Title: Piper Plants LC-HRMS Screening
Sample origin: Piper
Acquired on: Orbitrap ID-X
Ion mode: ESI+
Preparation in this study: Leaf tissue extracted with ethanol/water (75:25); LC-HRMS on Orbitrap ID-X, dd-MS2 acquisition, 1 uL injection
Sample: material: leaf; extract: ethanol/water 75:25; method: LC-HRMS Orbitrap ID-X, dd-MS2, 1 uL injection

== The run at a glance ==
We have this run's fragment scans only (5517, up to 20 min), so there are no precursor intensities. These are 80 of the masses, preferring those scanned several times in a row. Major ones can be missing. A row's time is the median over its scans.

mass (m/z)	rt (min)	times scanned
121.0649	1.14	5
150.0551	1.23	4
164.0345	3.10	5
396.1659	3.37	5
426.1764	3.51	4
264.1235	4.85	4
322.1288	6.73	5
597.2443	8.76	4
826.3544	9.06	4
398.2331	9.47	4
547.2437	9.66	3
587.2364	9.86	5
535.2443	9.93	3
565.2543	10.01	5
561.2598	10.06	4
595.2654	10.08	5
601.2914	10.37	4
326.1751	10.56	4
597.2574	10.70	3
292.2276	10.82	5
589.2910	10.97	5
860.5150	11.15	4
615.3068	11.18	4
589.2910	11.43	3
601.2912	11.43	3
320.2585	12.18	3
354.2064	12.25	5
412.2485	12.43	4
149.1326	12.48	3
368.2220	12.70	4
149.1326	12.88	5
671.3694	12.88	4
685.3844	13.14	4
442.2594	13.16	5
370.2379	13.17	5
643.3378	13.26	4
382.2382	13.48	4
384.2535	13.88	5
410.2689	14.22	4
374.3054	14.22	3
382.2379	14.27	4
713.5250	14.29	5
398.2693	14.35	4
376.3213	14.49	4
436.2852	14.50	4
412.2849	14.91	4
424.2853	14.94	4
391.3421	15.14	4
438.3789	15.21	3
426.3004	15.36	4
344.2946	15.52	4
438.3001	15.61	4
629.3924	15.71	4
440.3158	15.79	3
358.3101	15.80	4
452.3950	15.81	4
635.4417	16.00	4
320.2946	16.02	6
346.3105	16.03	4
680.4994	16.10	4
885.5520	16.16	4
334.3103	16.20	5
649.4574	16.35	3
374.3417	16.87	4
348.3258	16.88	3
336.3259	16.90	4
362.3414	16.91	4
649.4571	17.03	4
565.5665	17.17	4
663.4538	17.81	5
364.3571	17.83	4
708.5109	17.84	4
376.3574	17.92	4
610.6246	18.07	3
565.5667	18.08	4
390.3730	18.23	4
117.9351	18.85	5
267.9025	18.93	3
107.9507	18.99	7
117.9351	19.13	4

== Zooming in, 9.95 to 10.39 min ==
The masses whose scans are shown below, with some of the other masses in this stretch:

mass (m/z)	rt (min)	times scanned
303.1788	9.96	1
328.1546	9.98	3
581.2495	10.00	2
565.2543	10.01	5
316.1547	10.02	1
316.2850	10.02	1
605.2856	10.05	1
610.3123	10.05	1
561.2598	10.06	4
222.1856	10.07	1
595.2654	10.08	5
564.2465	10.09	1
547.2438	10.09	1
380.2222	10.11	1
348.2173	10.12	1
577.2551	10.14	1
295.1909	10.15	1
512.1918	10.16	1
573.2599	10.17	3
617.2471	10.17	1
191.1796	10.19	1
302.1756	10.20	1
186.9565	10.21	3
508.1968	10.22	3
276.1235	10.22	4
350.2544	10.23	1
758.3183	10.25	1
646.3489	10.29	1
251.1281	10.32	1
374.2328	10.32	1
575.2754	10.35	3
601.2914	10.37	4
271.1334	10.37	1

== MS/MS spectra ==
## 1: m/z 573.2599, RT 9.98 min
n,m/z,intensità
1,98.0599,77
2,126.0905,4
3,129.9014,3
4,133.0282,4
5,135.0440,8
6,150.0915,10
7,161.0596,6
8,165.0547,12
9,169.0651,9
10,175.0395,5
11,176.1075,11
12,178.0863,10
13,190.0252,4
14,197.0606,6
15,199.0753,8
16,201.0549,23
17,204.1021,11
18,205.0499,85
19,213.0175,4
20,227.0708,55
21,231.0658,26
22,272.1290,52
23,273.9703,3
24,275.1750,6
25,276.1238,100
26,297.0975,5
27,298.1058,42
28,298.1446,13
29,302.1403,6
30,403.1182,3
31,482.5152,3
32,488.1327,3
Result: C33H37N2O7+; most likely C33H36N2O7 as [M+H]+. No structure assigned. Estimated probability 0.93. Likely class: Benzodioxoles.
Peak assignments:
  98.0599 C5H8NO+
  135.0440 C8H7O2+
  150.0915 C9H12NO+
  161.0596 C10H9O2+
  165.0547 C9H9O3+
  169.0651 C12H9O+
  175.0395 C10H7O3+
  176.1075 C11H14NO+
  178.0863 C10H12NO2+
  197.0606 C13H9O2+
  199.0753 C13H11O2+
  201.0549 C12H9O3+
  204.1021 C12H14NO2+
  205.0499 C11H9O4+
  227.0708 C14H11O3+
  231.0658 C13H11O4+
  272.1290 C16H18NO3+
  275.1750 C16H23N2O2+
  276.1238 C15H18NO4+
  297.0975 C14H17O7+
  298.1446 C18H20NO3+

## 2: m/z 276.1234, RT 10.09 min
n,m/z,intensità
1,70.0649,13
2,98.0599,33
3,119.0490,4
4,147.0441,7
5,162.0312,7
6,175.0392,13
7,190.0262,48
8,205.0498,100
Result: Composition C15H18NO4+; not identified further. Possibly formed in the source. Estimated probability 1.00.
Peak assignments:
  70.0649 C4H8N+
  98.0599 C5H8NO+
  147.0441 C9H7O2+
  175.0392 C10H7O3+
  190.0262 C10H6O4+•
  205.0498 C11H9O4+ (loss of C4H9N)

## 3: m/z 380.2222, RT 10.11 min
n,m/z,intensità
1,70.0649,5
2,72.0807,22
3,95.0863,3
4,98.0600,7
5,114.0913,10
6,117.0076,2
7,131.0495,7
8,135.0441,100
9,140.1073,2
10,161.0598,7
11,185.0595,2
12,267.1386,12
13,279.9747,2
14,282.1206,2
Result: Composition C24H30NO3+; not identified further. Estimated probability 1.00. Likely class: Benzodioxoles.
Peak assignments:
  70.0649 C4H8N+
  72.0807 C4H10N+
  98.0600 C5H8NO+
  114.0913 C6H12NO+
  131.0495 C9H7O+
  135.0441 C8H7O2+
  161.0598 C10H9O2+
  267.1386 C18H19O2+

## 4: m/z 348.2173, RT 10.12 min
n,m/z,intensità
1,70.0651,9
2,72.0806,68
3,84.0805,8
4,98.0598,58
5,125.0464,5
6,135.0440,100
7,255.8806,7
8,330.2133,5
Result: Composition C20H30NO4+; not identified further. Estimated probability 1.00. Likely class: Benzodioxoles.
Peak assignments:
  70.0651 C4H8N+
  72.0806 C4H10N+
  84.0805 C5H10N+
  98.0598 C5H8NO+
  135.0440 C8H7O2+

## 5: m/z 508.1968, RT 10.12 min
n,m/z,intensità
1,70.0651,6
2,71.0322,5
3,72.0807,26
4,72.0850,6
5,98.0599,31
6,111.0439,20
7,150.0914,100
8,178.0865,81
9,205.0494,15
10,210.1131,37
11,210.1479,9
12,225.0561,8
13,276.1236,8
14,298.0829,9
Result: Level 4: C28H30NO8+.
Peak assignments:
  70.0651 C4H8N+
  72.0807 C4H10N+
  98.0599 C5H8NO+
  111.0439 C6H7O2+
  150.0914 C9H12NO+
  178.0865 C10H12NO2+
  205.0494 C11H9O4+
  210.1131 C11H16NO3+
  210.1479 C12H20NO2+
  276.1236 C15H18NO4+

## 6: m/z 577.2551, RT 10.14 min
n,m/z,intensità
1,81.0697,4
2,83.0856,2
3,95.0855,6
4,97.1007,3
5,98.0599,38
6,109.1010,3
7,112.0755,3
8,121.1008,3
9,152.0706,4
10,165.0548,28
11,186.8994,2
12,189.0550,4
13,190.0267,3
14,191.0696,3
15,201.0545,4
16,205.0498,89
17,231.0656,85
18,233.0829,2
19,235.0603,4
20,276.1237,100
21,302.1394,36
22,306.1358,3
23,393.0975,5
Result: Formula candidates: C32H37N2O8+, score 0.20. Low-mass fragments fit 98.0599 C5H8NO+, 95.0855 C7H11+.

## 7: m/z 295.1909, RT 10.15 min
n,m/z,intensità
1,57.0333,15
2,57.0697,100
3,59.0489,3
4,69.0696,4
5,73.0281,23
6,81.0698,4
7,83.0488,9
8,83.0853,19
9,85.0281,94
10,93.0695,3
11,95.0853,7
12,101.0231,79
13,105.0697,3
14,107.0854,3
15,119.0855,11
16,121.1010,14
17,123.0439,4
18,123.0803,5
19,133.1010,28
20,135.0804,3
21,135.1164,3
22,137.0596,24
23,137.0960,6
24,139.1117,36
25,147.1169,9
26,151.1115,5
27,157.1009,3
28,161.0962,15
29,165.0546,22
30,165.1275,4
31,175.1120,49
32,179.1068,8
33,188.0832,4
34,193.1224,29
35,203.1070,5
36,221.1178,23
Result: Composition C17H27O4+; not identified further. Estimated probability 1.00.
Peak assignments:
  57.0333 C3H5O+
  57.0697 C4H9+
  69.0696 C5H9+
  73.0281 C3H5O2+
  83.0488 C5H7O+
  83.0853 C6H11+
  85.0281 C4H5O2+
  95.0853 C7H11+
  101.0231 C4H5O3+
  119.0855 C9H11+
  121.1010 C9H13+
  123.0803 C8H11O+
  133.1010 C10H13+
  137.0596 C8H9O2+
  137.0960 C9H13O+
  139.1117 C9H15O+
  147.1169 C11H15+
  151.1115 C10H15O+
  161.0962 C11H13O+
  165.0546 C9H9O3+
  175.1120 C12H15O+
  179.1068 C11H15O2+
  193.1224 C12H17O2+
  221.1178 C13H17O3+ (loss of C4H10O)

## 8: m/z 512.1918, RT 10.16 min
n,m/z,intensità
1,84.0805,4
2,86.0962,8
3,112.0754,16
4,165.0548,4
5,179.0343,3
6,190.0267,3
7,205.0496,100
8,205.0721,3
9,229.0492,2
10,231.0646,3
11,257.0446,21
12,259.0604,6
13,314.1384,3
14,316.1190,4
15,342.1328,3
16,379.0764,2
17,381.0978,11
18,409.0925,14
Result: Low-mass fragments fit 112.0754 C6H10NO+, 86.0962 C5H12N+.

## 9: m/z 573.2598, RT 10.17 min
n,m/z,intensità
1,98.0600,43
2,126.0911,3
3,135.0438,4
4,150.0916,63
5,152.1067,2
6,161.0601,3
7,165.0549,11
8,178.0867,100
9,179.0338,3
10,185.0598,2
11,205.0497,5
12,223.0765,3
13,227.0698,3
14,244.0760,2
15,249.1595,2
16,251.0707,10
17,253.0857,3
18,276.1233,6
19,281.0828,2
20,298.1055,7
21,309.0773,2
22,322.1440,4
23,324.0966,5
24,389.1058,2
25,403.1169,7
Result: C33H37N2O7+; most likely C33H36N2O7 as [M+H]+. No structure assigned. This scan alone may not settle the call. Estimated probability 0.78.
Peak assignments:
  98.0600 C5H8NO+
  135.0438 C8H7O2+
  150.0916 C9H12NO+
  165.0549 C9H9O3+
  178.0867 C10H12NO2+
  205.0497 C11H9O4+
  251.0707 C16H11O3+
  276.1233 C15H18NO4+
  322.1440 C20H20NO3+
  403.1169 C24H19O6+

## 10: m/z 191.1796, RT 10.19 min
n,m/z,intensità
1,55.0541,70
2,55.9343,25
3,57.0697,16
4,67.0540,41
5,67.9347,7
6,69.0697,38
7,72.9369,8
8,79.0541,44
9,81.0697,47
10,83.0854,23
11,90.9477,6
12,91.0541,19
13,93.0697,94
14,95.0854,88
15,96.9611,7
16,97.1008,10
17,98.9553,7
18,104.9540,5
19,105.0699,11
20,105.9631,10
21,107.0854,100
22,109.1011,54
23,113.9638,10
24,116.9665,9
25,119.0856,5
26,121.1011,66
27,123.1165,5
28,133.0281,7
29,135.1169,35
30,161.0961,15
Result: Composition C14H23+; not identified further. Estimated probability 1.00.
Peak assignments:
  55.0541 C4H7+
  57.0697 C4H9+
  67.0540 C5H7+
  69.0697 C5H9+
  79.0541 C6H7+
  81.0697 C6H9+
  83.0854 C6H11+
  91.0541 C7H7+
  93.0697 C7H9+ (loss of C7H14)
  95.0854 C7H11+ (loss of C7H12)
  97.1008 C7H13+ (loss of C7H10)
  105.0699 C8H9+ (loss of C6H14)
  107.0854 C8H11+ (loss of C6H12)
  109.1011 C8H13+ (loss of C6H10)
  119.0856 C9H11+ (loss of C5H12)
  121.1011 C9H13+ (loss of C5H10)
  123.1165 C9H15+ (loss of C5H8)
  135.1169 C10H15+ (loss of C4H8)

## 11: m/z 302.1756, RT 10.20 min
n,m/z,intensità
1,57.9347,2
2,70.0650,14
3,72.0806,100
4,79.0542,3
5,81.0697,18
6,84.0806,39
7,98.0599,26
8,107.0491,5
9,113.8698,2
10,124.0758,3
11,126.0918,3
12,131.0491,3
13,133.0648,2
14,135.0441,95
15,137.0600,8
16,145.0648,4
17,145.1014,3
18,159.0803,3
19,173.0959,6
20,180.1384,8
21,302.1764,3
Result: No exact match. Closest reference: piperettine, O=C(CCCCC=Cc1ccc2c(c1)OCO2)N1CCCCC1 ([M+H]+ 316.1907), shifted by -14.0157 (-CH2). (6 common, 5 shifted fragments) So [M+H]+ of C18H23NO3. Reads as one CH2 fewer (demethylated form or lower homolog). The link is tentative.
Peak assignments:
  70.0650 C4H8N+
  72.0806 C4H10N+
  81.0697 C6H9+
  84.0806 C5H10N+
  98.0599 C5H8NO+
  131.0491 C9H7O+
  135.0441 C8H7O2+
  137.0600 C8H9O2+
  145.0648 C10H9O+
  159.0803 C11H11O+
  173.0959 C12H13O+
  180.1384 C11H18NO+
  302.1764 precursor

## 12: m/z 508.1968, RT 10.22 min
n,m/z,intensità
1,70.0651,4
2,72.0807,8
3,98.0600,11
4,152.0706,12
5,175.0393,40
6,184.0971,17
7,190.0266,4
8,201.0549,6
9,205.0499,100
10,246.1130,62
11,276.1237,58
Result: Formula candidates: C28H30NO8+, score 0.90. Top candidate: [M+H]+ of C28H29NO8. Under C28H30NO8+: assigned ions: 276.1237 C15H18NO4+, 246.1130 C14H16NO3+, 205.0499 C11H9O4+, 201.0549 C12H9O3+, 184.0971 C9H14NO3+, 175.0393 C10H7O3+, 152.0706 C8H10NO2+, 98.0600 C5H8NO+, 72.0807 C4H10N+.

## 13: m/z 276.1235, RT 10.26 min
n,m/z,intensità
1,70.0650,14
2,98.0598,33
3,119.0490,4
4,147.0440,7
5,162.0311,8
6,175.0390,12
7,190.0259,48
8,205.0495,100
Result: Composition C15H18NO4+; not identified further. Estimated probability 1.00.
Peak assignments:
  70.0650 C4H8N+
  98.0598 C5H8NO+
  147.0440 C9H7O2+
  175.0390 C10H7O3+
  190.0259 C10H6O4+•
  205.0495 C11H9O4+ (loss of C4H9N)

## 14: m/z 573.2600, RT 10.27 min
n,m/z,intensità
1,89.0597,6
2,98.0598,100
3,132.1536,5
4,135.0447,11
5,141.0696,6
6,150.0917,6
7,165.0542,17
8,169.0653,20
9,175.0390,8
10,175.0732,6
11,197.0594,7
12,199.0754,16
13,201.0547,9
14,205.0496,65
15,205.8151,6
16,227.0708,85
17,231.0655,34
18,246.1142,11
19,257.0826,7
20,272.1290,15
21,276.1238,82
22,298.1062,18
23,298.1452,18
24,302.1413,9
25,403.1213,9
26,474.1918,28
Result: C33H37N2O7+; most likely C33H36N2O7 as [M+H]+. No structure assigned. Estimated probability 0.93. Likely class: Benzodioxoles.
Peak assignments:
  98.0598 C5H8NO+
  135.0447 C8H7O2+
  141.0696 C11H9+
  150.0917 C9H12NO+
  165.0542 C9H9O3+
  169.0653 C12H9O+
  175.0390 C10H7O3+
  197.0594 C13H9O2+
  199.0754 C13H11O2+
  201.0547 C12H9O3+
  205.0496 C11H9O4+
  227.0708 C14H11O3+
  231.0655 C13H11O4+
  246.1142 C17H14N2+•
  272.1290 C16H18NO3+
  276.1238 C15H18NO4+
  298.1062 C17H16NO4+
  298.1452 C21H18N2+•
  474.1918 C28H28NO6+ (loss of C5H9NO)

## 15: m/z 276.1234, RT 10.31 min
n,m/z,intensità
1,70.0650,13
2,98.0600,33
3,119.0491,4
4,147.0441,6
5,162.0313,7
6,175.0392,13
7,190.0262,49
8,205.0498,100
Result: Composition C15H18NO4+; not identified further. Estimated probability 1.00.
Peak assignments:
  70.0650 C4H8N+
  98.0600 C5H8NO+
  147.0441 C9H7O2+
  175.0392 C10H7O3+
  190.0262 C10H6O4+•
  205.0498 C11H9O4+ (loss of C4H9N)

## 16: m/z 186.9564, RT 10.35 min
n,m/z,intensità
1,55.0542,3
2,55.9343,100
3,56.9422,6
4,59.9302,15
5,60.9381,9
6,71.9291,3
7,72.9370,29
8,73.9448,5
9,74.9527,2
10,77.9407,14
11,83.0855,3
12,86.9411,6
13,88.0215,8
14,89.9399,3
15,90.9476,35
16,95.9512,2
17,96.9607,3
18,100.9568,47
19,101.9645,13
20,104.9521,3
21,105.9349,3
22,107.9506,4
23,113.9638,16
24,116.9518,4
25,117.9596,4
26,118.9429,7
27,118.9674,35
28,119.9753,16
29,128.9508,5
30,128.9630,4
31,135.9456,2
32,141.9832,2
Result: Likely inorganic or metal-containing ion. Estimated probability 0.80.

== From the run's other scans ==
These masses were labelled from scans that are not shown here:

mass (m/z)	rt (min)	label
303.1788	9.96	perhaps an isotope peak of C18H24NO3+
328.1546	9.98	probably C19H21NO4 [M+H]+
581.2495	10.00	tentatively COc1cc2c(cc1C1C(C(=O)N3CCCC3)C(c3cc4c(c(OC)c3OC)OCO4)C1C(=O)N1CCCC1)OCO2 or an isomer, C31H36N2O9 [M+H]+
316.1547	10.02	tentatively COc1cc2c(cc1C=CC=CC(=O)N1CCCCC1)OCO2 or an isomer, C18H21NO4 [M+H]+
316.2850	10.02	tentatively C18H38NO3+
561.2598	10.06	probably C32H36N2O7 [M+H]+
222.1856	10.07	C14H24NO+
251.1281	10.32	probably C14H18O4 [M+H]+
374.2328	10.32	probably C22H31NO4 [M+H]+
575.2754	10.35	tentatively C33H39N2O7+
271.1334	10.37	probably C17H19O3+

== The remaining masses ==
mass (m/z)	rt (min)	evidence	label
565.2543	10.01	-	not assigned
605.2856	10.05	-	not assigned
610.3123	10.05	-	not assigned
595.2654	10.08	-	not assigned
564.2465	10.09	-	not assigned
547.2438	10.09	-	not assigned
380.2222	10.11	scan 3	C24H30NO3+
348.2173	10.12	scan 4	C20H30NO4+
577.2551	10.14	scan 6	not assigned
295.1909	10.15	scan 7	C17H27O4+
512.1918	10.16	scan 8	not assigned
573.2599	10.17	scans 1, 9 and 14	probably C33H36N2O7 [M+H]+
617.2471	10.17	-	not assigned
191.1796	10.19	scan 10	C14H23+
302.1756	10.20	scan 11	probably C18H23NO3 [M+H]+
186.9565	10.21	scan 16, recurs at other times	probably an inorganic or metal-containing ion (perhaps background, or a peak's tail)
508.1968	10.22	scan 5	C28H30NO8+
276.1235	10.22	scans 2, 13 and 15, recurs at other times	C15H18NO4+ (perhaps background, or a peak's tail)
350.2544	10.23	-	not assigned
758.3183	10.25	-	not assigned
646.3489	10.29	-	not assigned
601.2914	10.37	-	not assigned